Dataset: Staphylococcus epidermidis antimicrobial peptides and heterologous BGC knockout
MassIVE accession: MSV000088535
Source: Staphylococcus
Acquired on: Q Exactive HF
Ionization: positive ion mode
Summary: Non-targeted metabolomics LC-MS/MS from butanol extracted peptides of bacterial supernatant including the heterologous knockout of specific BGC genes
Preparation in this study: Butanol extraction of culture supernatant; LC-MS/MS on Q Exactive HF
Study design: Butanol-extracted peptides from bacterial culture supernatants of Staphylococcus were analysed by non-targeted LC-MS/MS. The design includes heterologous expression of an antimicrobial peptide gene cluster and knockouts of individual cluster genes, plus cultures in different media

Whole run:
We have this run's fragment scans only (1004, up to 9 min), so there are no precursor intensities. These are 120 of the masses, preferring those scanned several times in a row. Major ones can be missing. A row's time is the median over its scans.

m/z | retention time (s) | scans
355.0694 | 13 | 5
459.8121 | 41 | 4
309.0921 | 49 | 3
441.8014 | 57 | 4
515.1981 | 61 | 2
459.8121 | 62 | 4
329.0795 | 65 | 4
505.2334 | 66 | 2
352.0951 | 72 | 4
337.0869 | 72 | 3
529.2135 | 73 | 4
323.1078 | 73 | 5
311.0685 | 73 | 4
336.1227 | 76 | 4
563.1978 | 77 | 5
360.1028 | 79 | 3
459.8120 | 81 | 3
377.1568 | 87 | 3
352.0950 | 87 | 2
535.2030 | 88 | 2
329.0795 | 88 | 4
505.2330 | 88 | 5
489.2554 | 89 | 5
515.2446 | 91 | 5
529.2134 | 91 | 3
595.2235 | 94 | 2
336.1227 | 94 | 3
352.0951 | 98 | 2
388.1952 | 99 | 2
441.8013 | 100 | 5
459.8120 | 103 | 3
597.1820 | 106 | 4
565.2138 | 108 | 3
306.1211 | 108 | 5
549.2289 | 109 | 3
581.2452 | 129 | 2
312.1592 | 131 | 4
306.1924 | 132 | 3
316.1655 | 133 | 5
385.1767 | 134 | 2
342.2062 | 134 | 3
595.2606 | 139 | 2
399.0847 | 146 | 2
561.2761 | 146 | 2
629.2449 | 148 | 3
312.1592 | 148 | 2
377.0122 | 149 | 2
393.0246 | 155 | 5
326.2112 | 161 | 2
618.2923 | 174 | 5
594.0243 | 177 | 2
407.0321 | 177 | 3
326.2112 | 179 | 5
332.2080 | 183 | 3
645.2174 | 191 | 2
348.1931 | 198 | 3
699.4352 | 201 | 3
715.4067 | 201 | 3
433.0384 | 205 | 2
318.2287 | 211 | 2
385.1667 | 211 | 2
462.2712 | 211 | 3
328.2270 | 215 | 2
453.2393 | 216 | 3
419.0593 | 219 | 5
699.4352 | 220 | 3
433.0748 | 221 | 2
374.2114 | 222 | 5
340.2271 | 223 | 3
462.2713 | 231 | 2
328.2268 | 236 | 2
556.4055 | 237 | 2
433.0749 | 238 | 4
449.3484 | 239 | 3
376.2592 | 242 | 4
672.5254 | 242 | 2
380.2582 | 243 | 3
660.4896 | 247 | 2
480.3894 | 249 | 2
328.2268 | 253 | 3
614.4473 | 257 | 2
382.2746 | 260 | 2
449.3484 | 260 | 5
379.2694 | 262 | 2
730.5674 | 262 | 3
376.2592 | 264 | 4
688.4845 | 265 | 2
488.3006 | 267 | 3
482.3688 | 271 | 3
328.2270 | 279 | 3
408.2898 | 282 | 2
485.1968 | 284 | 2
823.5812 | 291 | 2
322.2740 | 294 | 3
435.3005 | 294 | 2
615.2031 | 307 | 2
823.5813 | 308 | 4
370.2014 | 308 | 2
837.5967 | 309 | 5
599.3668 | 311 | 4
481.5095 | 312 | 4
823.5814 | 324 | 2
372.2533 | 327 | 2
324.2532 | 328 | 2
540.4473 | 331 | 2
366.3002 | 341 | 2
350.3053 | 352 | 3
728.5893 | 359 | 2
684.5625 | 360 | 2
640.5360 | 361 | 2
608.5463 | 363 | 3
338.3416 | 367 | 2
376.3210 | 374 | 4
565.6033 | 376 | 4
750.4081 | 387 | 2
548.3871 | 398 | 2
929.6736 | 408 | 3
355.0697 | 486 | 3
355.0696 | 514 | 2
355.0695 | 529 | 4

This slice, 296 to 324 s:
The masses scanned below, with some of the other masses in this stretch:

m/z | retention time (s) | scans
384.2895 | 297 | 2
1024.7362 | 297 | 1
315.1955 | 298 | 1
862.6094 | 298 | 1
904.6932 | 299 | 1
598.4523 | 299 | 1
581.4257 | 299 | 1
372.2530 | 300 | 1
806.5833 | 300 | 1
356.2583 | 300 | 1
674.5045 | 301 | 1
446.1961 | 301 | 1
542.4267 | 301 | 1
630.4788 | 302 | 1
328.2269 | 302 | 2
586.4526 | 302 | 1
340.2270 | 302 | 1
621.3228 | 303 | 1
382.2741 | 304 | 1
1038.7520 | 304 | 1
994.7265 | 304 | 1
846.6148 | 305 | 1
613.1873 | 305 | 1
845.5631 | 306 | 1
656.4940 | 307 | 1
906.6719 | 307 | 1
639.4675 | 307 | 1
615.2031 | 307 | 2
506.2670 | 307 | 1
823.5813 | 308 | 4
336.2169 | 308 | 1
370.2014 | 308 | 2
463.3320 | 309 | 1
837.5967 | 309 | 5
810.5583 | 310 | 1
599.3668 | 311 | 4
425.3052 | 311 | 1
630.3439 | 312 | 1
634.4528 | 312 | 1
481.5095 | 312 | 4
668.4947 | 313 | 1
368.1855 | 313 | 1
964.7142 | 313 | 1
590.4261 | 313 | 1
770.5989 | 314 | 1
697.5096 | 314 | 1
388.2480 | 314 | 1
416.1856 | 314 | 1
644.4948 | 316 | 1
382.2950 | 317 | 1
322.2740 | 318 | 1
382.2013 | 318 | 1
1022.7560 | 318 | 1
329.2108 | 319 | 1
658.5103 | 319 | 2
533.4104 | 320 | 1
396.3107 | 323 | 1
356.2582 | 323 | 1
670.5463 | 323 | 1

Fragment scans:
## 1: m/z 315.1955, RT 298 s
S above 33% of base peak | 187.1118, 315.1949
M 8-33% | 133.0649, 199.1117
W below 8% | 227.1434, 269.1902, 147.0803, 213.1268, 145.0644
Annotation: [M+H]+ of 1,4a-dimethyl-9-oxo-7-propan-2-yl-3,4,10,10a-tetrahydro-2H-phenanthrene-1-carboxylic acid (C20H26O3); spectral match. C(C)(C)c1ccc2c(c1)C(=O)CC1C(C)(C(=O)O)CCCC21C.
Annotated peaks: m/z 145.0644 C10H9O+; m/z 147.0803 C10H11O+; m/z 187.1118 C13H15O+; m/z 199.1117 C14H15O+; m/z 227.1434 C16H19O+ (C4H8O2 lost); m/z 269.1902 C19H25O+ (CH2O2 lost); m/z 315.1949 C20H27O3+ precursor

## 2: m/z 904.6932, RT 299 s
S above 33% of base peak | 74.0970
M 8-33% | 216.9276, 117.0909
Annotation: Low-mass fragments fit 117.0909 C6H13O2+, 74.0970 C4H12N+.

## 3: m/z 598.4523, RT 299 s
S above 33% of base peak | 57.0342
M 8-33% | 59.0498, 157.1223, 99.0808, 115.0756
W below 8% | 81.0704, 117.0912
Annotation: Likely formula C30H60O10 ([M+NH4]+, ion C30H64NO10+). Confidence 0.95. Likely class: Organooxygen compounds.
Annotated peaks: m/z 57.0342 C3H5O+; m/z 59.0498 C3H7O+; m/z 81.0704 C6H9+; m/z 99.0808 C6H11O+; m/z 115.0756 C6H11O2+; m/z 117.0912 C6H13O2+; m/z 157.1223 C9H17O2+
Structure candidates for C30H60O10 [M+NH4]+, most likely first: C=CCOCC(C)OCC(C)OCC(C)OCC(C)OCC(C)OCC(C)OCC(C)OCC(C)OCC(C)O (in silico) (0.18); C=CCOC(C)COC(C)COC(C)COC(C)COC(C)COC(C)COC(C)COC(C)COC(C)CO (in silico) (0.05); not listed (0.77)

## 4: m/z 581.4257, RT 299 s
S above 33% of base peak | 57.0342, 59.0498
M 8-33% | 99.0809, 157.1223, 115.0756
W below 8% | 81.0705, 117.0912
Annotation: Elutes with scan 3, and the two masses fit one molecule, C30H60O10, as [M+NH4]+ there and [M+H]+ here. The ion is then C30H61O10+.
Annotated peaks: m/z 57.0342 C3H5O+; m/z 59.0498 C3H7O+; m/z 81.0705 C6H9+; m/z 99.0809 C6H11O+; m/z 115.0756 C6H11O2+; m/z 117.0912 C6H13O2+; m/z 157.1223 C9H17O2+

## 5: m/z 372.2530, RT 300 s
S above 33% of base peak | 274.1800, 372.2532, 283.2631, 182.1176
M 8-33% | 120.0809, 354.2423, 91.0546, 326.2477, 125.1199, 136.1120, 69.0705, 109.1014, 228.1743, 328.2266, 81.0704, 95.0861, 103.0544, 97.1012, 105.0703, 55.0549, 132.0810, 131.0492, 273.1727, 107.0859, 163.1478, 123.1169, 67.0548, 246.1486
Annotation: Tentative composition C23H34NO3+. Confidence 0.82.
Annotated peaks: m/z 55.0549 C4H7+; m/z 67.0548 C5H7+; m/z 69.0705 C5H9+; m/z 81.0704 C6H9+; m/z 91.0546 C7H7+; m/z 95.0861 C7H11+; m/z 97.1012 C7H13+; m/z 103.0544 C8H7+; m/z 105.0703 C8H9+; m/z 107.0859 C8H11+; m/z 109.1014 C8H13+; m/z 120.0809 C8H10N+; m/z 123.1169 C9H15+; m/z 131.0492 C9H7O+; m/z 132.0810 C9H10N+; m/z 136.1120 C9H14N+; m/z 163.1478 C12H19+; m/z 182.1176 C10H16NO2+; m/z 246.1486 C15H20NO2+; m/z 273.1727 C17H23NO2+•; m/z 274.1800 C17H24NO2+ (C6H10O lost); m/z 372.2532 C23H34NO3+ precursor

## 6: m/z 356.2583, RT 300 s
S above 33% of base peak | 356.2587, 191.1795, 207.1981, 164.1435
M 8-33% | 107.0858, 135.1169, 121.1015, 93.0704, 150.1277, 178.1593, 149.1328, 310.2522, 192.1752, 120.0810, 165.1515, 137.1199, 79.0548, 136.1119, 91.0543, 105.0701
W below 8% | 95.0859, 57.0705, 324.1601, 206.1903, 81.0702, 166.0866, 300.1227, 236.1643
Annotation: Ion formula C23H34NO2+; adduct and structure open. Confidence 0.99.
Annotated peaks: m/z 57.0705 C4H9+; m/z 79.0548 C6H7+; m/z 81.0702 C6H9+; m/z 91.0543 C7H7+; m/z 93.0704 C7H9+; m/z 95.0859 C7H11+; m/z 105.0701 C8H9+; m/z 107.0858 C8H11+; m/z 120.0810 C8H10N+; m/z 121.1015 C9H13+; m/z 135.1169 C10H15+; m/z 136.1119 C9H14N+; m/z 149.1328 C11H17+; m/z 150.1277 C10H16N+; m/z 164.1435 C11H18N+; m/z 166.0866 C9H12NO2+; m/z 178.1593 C12H20N+; m/z 191.1795 C14H23+; m/z 192.1752 C13H22N+; m/z 206.1903 C14H24N+; m/z 236.1643 C14H22NO2+; m/z 356.2587 C23H34NO2+ precursor

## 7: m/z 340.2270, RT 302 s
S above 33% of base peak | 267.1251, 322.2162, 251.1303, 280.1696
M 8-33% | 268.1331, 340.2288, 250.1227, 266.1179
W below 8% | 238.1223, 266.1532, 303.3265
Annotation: Tentative composition C22H30NO2+.

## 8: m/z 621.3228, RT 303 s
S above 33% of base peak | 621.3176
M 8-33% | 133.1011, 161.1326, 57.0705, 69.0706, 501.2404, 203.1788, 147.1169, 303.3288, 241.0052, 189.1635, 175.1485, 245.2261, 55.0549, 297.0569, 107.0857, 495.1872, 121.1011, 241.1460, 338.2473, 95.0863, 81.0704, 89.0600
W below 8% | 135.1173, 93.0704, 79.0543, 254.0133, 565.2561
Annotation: Low-mass fragments fit 161.1326 C12H17+, 147.1169 C11H15+, 135.1173 C10H15+, 133.1011 C10H13+, 121.1011 C9H13+, 107.0857 C8H11+, 95.0863 C7H11+, 93.0704 C7H9+, 89.0600 C4H9O2+, 81.0704 C6H9+, 79.0543 C6H7+, 57.0705 C4H9+.

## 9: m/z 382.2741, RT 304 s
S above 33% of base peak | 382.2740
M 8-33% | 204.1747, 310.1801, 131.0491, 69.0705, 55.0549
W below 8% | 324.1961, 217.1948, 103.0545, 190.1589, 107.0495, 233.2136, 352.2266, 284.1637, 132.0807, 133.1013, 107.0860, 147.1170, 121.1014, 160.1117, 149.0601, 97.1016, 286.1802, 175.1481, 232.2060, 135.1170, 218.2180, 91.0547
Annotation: Ion formula C25H36NO2+; adduct and structure open. Confidence 0.98.
Annotated peaks: m/z 55.0549 C4H7+; m/z 69.0705 C5H9+; m/z 91.0547 C7H7+; m/z 97.1016 C7H13+; m/z 103.0545 C8H7+; m/z 107.0495 C7H7O+; m/z 107.0860 C8H11+; m/z 121.1014 C9H13+; m/z 131.0491 C9H7O+; m/z 132.0807 C9H10N+; m/z 133.1013 C10H13+; m/z 135.1170 C10H15+; m/z 147.1170 C11H15+; m/z 149.0601 C9H9O2+; m/z 160.1117 C11H14N+; m/z 175.1481 C13H19+; m/z 190.1589 C13H20N+; m/z 204.1747 C14H22N+; m/z 217.1948 C16H25+; m/z 232.2060 C16H26N+; m/z 233.2136 C16H27N+•; m/z 286.1802 C18H24NO2+ (C7H12 lost); m/z 310.1801 C20H24NO2+ (C5H12 lost); m/z 324.1961 C21H26NO2+ (C4H10 lost); m/z 382.2740 C25H36NO2+ precursor

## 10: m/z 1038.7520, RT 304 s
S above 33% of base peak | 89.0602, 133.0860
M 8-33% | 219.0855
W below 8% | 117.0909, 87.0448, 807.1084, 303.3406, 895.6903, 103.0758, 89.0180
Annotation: Low-mass fragments fit 133.0860 C6H13O3+, 117.0909 C6H13O2+, 103.0758 C5H11O2+, 89.0602 C4H9O2+, 87.0448 C4H7O2+.

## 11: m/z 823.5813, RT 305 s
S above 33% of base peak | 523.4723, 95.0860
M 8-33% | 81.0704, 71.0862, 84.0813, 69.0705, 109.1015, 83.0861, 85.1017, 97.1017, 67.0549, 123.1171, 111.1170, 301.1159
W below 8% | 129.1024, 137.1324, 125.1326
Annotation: Tentatively CCCCCCCCCCCCCCC(=O)OCC(COP(=O)(O)OCC(O)COC(=O)C(N)CCCCN)OC(=O)CCCCCCCCCCCCCC or a related isomer (C42H83N2O11P, [M+H]+). Confidence 0.52. Likely class: Glycerophospholipids.
Annotated peaks: m/z 67.0549 C5H7+; m/z 69.0705 C5H9+; m/z 71.0862 C5H11+; m/z 81.0704 C6H9+; m/z 83.0861 C6H11+; m/z 84.0813 C5H10N+; m/z 85.1017 C6H13+; m/z 95.0860 C7H11+; m/z 97.1017 C7H13+; m/z 109.1015 C8H13+; m/z 111.1170 C8H15+; m/z 123.1171 C9H15+; m/z 125.1326 C9H17+; m/z 129.1024 C6H13N2O+; m/z 137.1324 C10H17+; m/z 523.4723 C33H63O4+
Structure candidates for C42H83N2O11P [M+H]+, most likely first: CCCCCCCCCCCCCCC(=O)OCC(COP(=O)(O)OCC(O)COC(=O)C(N)CCCCN)OC(=O)CCCCCCCCCCCCCC (0.29); CC(C)CCCCCCCCCCCC(=O)OCC(COP(=O)(O)OCC(O)COC(=O)C(N)CCCCN)OC(=O)CCCCCCCCCCCC(C)C (in silico) (0.06); not listed (0.65)

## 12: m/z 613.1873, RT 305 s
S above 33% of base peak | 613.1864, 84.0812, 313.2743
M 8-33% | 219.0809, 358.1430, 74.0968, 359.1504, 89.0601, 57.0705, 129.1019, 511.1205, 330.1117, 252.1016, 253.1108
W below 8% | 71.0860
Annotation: Low-mass fragments fit 89.0601 C4H9O2+, 84.0812 C5H10N+, 74.0968 C4H12N+, 71.0860 C5H11+, 57.0705 C4H9+.

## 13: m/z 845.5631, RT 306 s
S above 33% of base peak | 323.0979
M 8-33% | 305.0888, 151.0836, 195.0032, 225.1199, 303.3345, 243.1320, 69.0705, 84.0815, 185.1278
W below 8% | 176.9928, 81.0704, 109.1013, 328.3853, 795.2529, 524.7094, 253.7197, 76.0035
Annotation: Appears at about the same time as scan 11, and together they fit one molecule, C42H83N2O11P, as [M+H]+ there and [M+Na]+ here. So this ion is probably C42H83N2NaO11P+.

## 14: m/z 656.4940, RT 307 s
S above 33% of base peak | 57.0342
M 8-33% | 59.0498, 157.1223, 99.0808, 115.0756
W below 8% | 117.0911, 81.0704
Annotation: Likely formula C33H66O11 ([M+NH4]+, ion C33H70NO11+). Confidence 0.96. Likely class: Organooxygen compounds.
Annotated peaks: m/z 57.0342 C3H5O+; m/z 59.0498 C3H7O+; m/z 81.0704 C6H9+; m/z 99.0808 C6H11O+; m/z 115.0756 C6H11O2+; m/z 117.0911 C6H13O2+; m/z 157.1223 C9H17O2+
Structure candidates for C33H66O11 [M+NH4]+, most likely first: C=CCOCC(C)OCC(C)OCC(C)OCC(C)OCC(C)OCC(C)OCC(C)OCC(C)OCC(C)OCC(C)O (in silico) (0.10); C=CCOC(C)COC(C)COC(C)COC(C)COC(C)COC(C)COC(C)COC(C)COC(C)COC(C)CO (in silico) (0.08); CCC(C)(C)C(=O)OCC(C)OCC(C)OCC(C)OCC(C)OCC(C)OCC(C)OCC(C)OCC(C)OCC(C)O (0.03); C=CCOCCCOCCCOCCCOCCCOCCCOCCCOCCCOCCCOCCCOCC(C)O (0.03); not listed (0.76)

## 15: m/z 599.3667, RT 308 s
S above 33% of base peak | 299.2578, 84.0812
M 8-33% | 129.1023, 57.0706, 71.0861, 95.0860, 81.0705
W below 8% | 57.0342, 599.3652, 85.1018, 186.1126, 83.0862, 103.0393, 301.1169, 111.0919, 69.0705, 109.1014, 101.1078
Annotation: Ranked ion formulas (unconfirmed): C30H47N8O5+, score 0.08. Low-mass fragments fit 129.1023 C6H13N2O+, 111.0919 C6H11N2+, 103.0393 C4H7O3+, 95.0860 C7H11+, 85.1018 C6H13+, 84.0812 C5H10N+, 83.0862 C6H11+, 81.0705 C6H9+, 71.0861 C5H11+, 69.0705 C5H9+.

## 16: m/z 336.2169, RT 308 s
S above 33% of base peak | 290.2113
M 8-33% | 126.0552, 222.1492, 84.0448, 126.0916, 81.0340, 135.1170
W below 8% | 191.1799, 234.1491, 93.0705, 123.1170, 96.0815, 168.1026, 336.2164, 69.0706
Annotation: Likely formula C19H29NO4 ([M+H]+, ion C19H30NO4+). Confidence 0.83.
Annotated peaks: m/z 69.0706 C5H9+; m/z 81.0340 C5H5O+; m/z 84.0448 C4H6NO+; m/z 93.0705 C7H9+; m/z 96.0815 C6H10N+; m/z 123.1170 C9H15+; m/z 126.0552 C6H8NO2+; m/z 126.0916 C7H12NO+; m/z 135.1170 C10H15+; m/z 168.1026 C9H14NO2+; m/z 191.1799 C14H23+; m/z 222.1492 C13H20NO2+; m/z 234.1491 C14H20NO2+; m/z 290.2113 C18H28NO2+ (CH2O2 lost); m/z 336.2164 C19H30NO4+ precursor

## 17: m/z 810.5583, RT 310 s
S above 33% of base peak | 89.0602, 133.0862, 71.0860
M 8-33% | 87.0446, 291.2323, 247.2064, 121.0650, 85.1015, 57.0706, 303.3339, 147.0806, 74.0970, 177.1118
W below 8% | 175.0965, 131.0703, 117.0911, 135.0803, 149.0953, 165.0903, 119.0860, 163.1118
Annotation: Likely formula C41H76O14 ([M+NH4]+, ion C41H80NO14+). Confidence 0.93. Likely class: Phenol ethers.
Annotated peaks: m/z 57.0706 C4H9+; m/z 71.0860 C5H11+; m/z 85.1015 C6H13+; m/z 87.0446 C4H7O2+; m/z 89.0602 C4H9O2+; m/z 117.0911 C6H13O2+; m/z 119.0860 C9H11+; m/z 121.0650 C8H9O+; m/z 131.0703 C6H11O3+; m/z 133.0862 C6H13O3+; m/z 135.0803 C9H11O+; m/z 147.0806 C10H11O+; m/z 163.1118 C11H15O+; m/z 175.0965 C8H15O4+; m/z 177.1118 C8H17O4+; m/z 247.2064 C17H27O+; m/z 291.2323 C19H31O2+
Structure candidates for C41H76O14 [M+NH4]+, most likely first: CCCCCCCCCc1ccc(OCCOCCOCCOCCOCCOCCOCCOCCOCCOCCOCCOCCOCCO)cc1 (0.46); CCCCCCC(C)(C)c1ccc(OCCOCCOCCOCCOCCOCCOCCOCCOCCOCCOCCOCCOCCO)cc1 (0.07); CCC(C)CCC(CC)c1ccc(OCCOCCOCCOCCOCCOCCOCCOCCOCCOCCOCCOCCOCCO)cc1 (0.05); CCCCCC(C)(CC)c1ccc(OCCOCCOCCOCCOCCOCCOCCOCCOCCOCCOCCOCCOCCO)cc1 (0.04); not listed (0.38)

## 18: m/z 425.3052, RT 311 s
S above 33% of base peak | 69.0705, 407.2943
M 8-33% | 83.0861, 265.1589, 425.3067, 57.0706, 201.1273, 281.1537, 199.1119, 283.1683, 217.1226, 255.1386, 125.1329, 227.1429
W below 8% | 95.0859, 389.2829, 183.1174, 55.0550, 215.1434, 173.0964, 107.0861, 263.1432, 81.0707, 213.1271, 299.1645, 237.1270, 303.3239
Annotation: Ion formula C28H41O3+; adduct and structure open. Confidence 0.99.
Annotated peaks: m/z 55.0550 C4H7+; m/z 57.0706 C4H9+; m/z 69.0705 C5H9+; m/z 81.0707 C6H9+; m/z 83.0861 C6H11+; m/z 95.0859 C7H11+; m/z 107.0861 C8H11+; m/z 125.1329 C9H17+; m/z 173.0964 C12H13O+; m/z 183.1174 C14H15+; m/z 199.1119 C14H15O+; m/z 201.1273 C14H17O+; m/z 213.1271 C15H17O+; m/z 215.1434 C15H19O+; m/z 217.1226 C14H17O2+; m/z 227.1429 C16H19O+; m/z 255.1386 C17H19O2+; m/z 265.1589 C19H21O+; m/z 281.1537 C19H21O2+; m/z 299.1645 C19H23O3+; m/z 425.3067 C28H41O3+ precursor

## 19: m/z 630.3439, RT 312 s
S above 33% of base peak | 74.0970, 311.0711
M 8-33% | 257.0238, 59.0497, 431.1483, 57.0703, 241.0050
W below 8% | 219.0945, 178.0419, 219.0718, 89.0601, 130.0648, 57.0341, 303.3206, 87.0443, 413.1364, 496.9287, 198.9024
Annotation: Low-mass fragments fit 89.0601 C4H9O2+, 74.0970 C4H12N+, 59.0497 C3H7O+, 57.0703 C4H9+, 57.0341 C3H5O+.

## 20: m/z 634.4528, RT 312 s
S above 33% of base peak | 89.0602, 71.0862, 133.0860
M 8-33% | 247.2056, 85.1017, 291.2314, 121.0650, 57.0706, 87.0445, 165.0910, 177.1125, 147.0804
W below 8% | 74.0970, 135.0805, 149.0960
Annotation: Ion formula C33H64NO10+; adduct and structure open. Confidence 1.00.
Annotated peaks: m/z 57.0706 C4H9+; m/z 71.0862 C5H11+; m/z 85.1017 C6H13+; m/z 87.0445 C4H7O2+; m/z 89.0602 C4H9O2+; m/z 121.0650 C8H9O+; m/z 133.0860 C6H13O3+; m/z 135.0805 C9H11O+; m/z 147.0804 C10H11O+; m/z 149.0960 C10H13O+; m/z 165.0910 C10H13O2+; m/z 177.1125 C8H17O4+; m/z 247.2056 C17H27O+

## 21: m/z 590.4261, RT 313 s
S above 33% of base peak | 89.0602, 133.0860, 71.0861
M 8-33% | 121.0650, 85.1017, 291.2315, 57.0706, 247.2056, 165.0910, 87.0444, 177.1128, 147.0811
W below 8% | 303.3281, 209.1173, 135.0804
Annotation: Likely formula C31H56O9 ([M+NH4]+, ion C31H60NO9+). Confidence 0.98. Likely class: Phenol ethers.
Annotated peaks: m/z 57.0706 C4H9+; m/z 71.0861 C5H11+; m/z 85.1017 C6H13+; m/z 87.0444 C4H7O2+; m/z 121.0650 C8H9O+; m/z 135.0804 C9H11O+; m/z 147.0811 C10H11O+; m/z 165.0910 C10H13O2+; m/z 209.1173 C12H17O3+; m/z 247.2056 C17H27O+
Structure candidates for C31H56O9 [M+NH4]+, most likely first: CCCCCCCCCc1ccc(OCCOCCOCCOCCOCCOCCOCCOCCO)cc1 (0.42); CCCCCCC(C)(C)c1ccc(OCCOCCOCCOCCOCCOCCOCCOCCO)cc1 (0.07); CCC(C)CCC(CC)c1ccc(OCCOCCOCCOCCOCCOCCOCCOCCO)cc1 (0.03); not listed (0.48)

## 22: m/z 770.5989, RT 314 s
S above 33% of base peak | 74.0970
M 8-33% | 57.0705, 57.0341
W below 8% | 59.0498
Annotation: Low-mass fragments fit 74.0970 C4H12N+, 57.0705 C4H9+.

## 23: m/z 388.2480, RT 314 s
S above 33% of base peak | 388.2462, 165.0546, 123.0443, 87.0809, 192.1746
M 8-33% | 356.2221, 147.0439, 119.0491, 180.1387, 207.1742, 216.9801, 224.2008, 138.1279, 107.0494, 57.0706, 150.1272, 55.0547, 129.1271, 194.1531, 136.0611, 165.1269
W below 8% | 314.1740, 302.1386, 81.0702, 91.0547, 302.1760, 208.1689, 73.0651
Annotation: Ranked ion formulas (unconfirmed): C23H34NO4+, score 0.69. Assuming C23H34NO4+: peaks explained: 356.2221 C22H30NO3+, 302.1760 C18H24NO3+, 302.1386 C17H20NO4+, 224.2008 C14H26NO+, 207.1742 C14H23O+, 192.1746 C13H22N+, 180.1387 C11H18NO+, 165.1269 C11H17O+, 165.0546 C9H9O3+, 150.1272 C10H16N+, 147.0439 C9H7O2+, 138.1279 C9H16N+, 136.0611 C4H10NO4+, 129.1271 C8H17O+, 123.0443 C7H7O2+, 119.0491 C8H7O+, 107.0494 C7H7O+, 91.0547 C7H7+, 87.0809 C5H11O+, 81.0702 C6H9+, 73.0651 C4H9O+, 57.0706 C4H9+, 55.0547 C4H7+. Mass differences fit CH4O to 356.2221.

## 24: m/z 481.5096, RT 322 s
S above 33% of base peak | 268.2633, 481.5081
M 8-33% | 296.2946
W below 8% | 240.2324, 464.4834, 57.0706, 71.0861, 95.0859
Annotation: Tentative composition C31H65N2O+. Confidence 0.76.
Annotated peaks: m/z 57.0706 C4H9+; m/z 71.0861 C5H11+; m/z 95.0859 C7H11+; m/z 240.2324 C15H30NO+; m/z 268.2633 C17H34NO+; m/z 296.2946 C19H38NO+; m/z 464.4834 C31H62NO+ (NH3 lost); m/z 481.5081 C31H65N2O+ precursor

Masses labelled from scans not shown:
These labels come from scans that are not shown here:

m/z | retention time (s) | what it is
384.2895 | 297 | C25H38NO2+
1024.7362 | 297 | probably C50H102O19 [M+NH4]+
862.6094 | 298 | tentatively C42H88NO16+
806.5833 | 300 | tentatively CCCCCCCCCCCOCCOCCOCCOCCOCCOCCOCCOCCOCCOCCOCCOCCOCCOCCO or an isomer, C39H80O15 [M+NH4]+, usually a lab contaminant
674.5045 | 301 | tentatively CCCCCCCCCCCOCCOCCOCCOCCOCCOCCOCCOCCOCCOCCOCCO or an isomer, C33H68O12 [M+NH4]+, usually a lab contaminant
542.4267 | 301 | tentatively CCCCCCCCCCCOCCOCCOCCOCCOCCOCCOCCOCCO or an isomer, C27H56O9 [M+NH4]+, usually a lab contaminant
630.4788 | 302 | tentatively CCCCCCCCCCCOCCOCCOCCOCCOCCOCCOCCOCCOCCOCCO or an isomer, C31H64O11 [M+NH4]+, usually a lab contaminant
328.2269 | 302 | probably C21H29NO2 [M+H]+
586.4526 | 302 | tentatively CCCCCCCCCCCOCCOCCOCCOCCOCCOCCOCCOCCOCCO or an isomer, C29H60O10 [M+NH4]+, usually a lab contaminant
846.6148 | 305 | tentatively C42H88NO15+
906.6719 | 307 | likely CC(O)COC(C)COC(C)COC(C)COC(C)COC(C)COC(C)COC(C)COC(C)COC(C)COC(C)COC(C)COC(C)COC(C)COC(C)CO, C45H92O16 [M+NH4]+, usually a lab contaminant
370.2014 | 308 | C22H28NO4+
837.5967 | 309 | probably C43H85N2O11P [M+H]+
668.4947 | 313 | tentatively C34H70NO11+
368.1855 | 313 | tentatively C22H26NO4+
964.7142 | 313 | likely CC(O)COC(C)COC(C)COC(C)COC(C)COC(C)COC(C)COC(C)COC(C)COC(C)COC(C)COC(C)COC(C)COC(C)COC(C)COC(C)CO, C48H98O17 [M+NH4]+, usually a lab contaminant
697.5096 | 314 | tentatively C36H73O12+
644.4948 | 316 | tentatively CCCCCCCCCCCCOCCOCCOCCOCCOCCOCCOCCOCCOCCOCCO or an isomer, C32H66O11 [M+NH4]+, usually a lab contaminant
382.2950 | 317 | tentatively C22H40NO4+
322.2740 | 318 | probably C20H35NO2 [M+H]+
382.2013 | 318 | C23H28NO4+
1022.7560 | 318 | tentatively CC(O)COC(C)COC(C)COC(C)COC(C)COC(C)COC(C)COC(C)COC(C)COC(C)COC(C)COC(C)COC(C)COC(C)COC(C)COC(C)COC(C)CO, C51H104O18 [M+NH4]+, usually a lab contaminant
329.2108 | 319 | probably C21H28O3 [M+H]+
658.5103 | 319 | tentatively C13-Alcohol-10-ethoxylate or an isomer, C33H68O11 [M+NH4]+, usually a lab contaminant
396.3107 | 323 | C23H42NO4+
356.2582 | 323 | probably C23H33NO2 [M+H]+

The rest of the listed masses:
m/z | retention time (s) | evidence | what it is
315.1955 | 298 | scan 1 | putatively 1,4a-dimethyl-9-oxo-7-propan-2-yl-3,4,10,10a-tetrahydro-2H-phenanthrene-1-carboxylic acid, C20H26O3 [M+H]+
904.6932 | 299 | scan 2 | unknown
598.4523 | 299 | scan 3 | probably C30H60O10 [M+NH4]+
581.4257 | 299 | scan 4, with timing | probably [M+H]+ of the molecule that gives 598.4523 (C30H60O10)
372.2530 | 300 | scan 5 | tentatively C23H34NO3+
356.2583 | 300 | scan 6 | C23H34NO2+
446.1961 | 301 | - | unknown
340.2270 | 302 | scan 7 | tentatively C22H30NO2+
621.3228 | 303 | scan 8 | unknown
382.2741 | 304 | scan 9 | C25H36NO2+
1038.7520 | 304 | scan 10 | unknown
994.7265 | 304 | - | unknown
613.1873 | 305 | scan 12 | unknown
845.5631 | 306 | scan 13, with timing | probably [M+Na]+ of the molecule that gives 823.5813 (C42H83N2O11P)
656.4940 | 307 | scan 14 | probably C33H66O11 [M+NH4]+
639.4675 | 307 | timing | probably [M+H]+ of the molecule that gives 656.4940 (C33H66O11)
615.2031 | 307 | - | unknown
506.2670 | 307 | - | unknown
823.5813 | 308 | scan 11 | tentatively CCCCCCCCCCCCCCC(=O)OCC(COP(=O)(O)OCC(O)COC(=O)C(N)CCCCN)OC(=O)CCCCCCCCCCCCCC or an isomer, C42H83N2O11P [M+H]+
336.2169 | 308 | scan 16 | probably C19H29NO4 [M+H]+
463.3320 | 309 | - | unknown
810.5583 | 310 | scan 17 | probably C41H76O14 [M+NH4]+
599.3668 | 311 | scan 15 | unknown
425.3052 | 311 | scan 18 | C28H41O3+
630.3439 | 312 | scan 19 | unknown
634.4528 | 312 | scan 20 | C33H64NO10+
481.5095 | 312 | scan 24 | tentatively C31H65N2O+
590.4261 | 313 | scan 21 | probably C31H56O9 [M+NH4]+
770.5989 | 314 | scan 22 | unknown
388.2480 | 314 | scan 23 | unknown
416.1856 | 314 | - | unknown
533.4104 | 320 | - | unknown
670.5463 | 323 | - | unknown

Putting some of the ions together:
- At 299 s, 2 masses probably come from one molecule, C30H60O10: 598.4523 [M+NH4]+ and 581.4257 [M+H]+.
- At 307 s, 2 masses probably come from one molecule, C33H66O11: 656.4940 [M+NH4]+ and 639.4675 [M+H]+.
- At 308 s, 2 masses probably come from one molecule, tentatively CCCCCCCCCCCCCCC(=O)OCC(COP(=O)(O)OCC(O)COC(=O)C(N)CCCCN)OC(=O)CCCCCCCCCCCCCC or an isomer (C42H83N2O11P): 823.5813 [M+H]+ and 845.5631 [M+Na]+.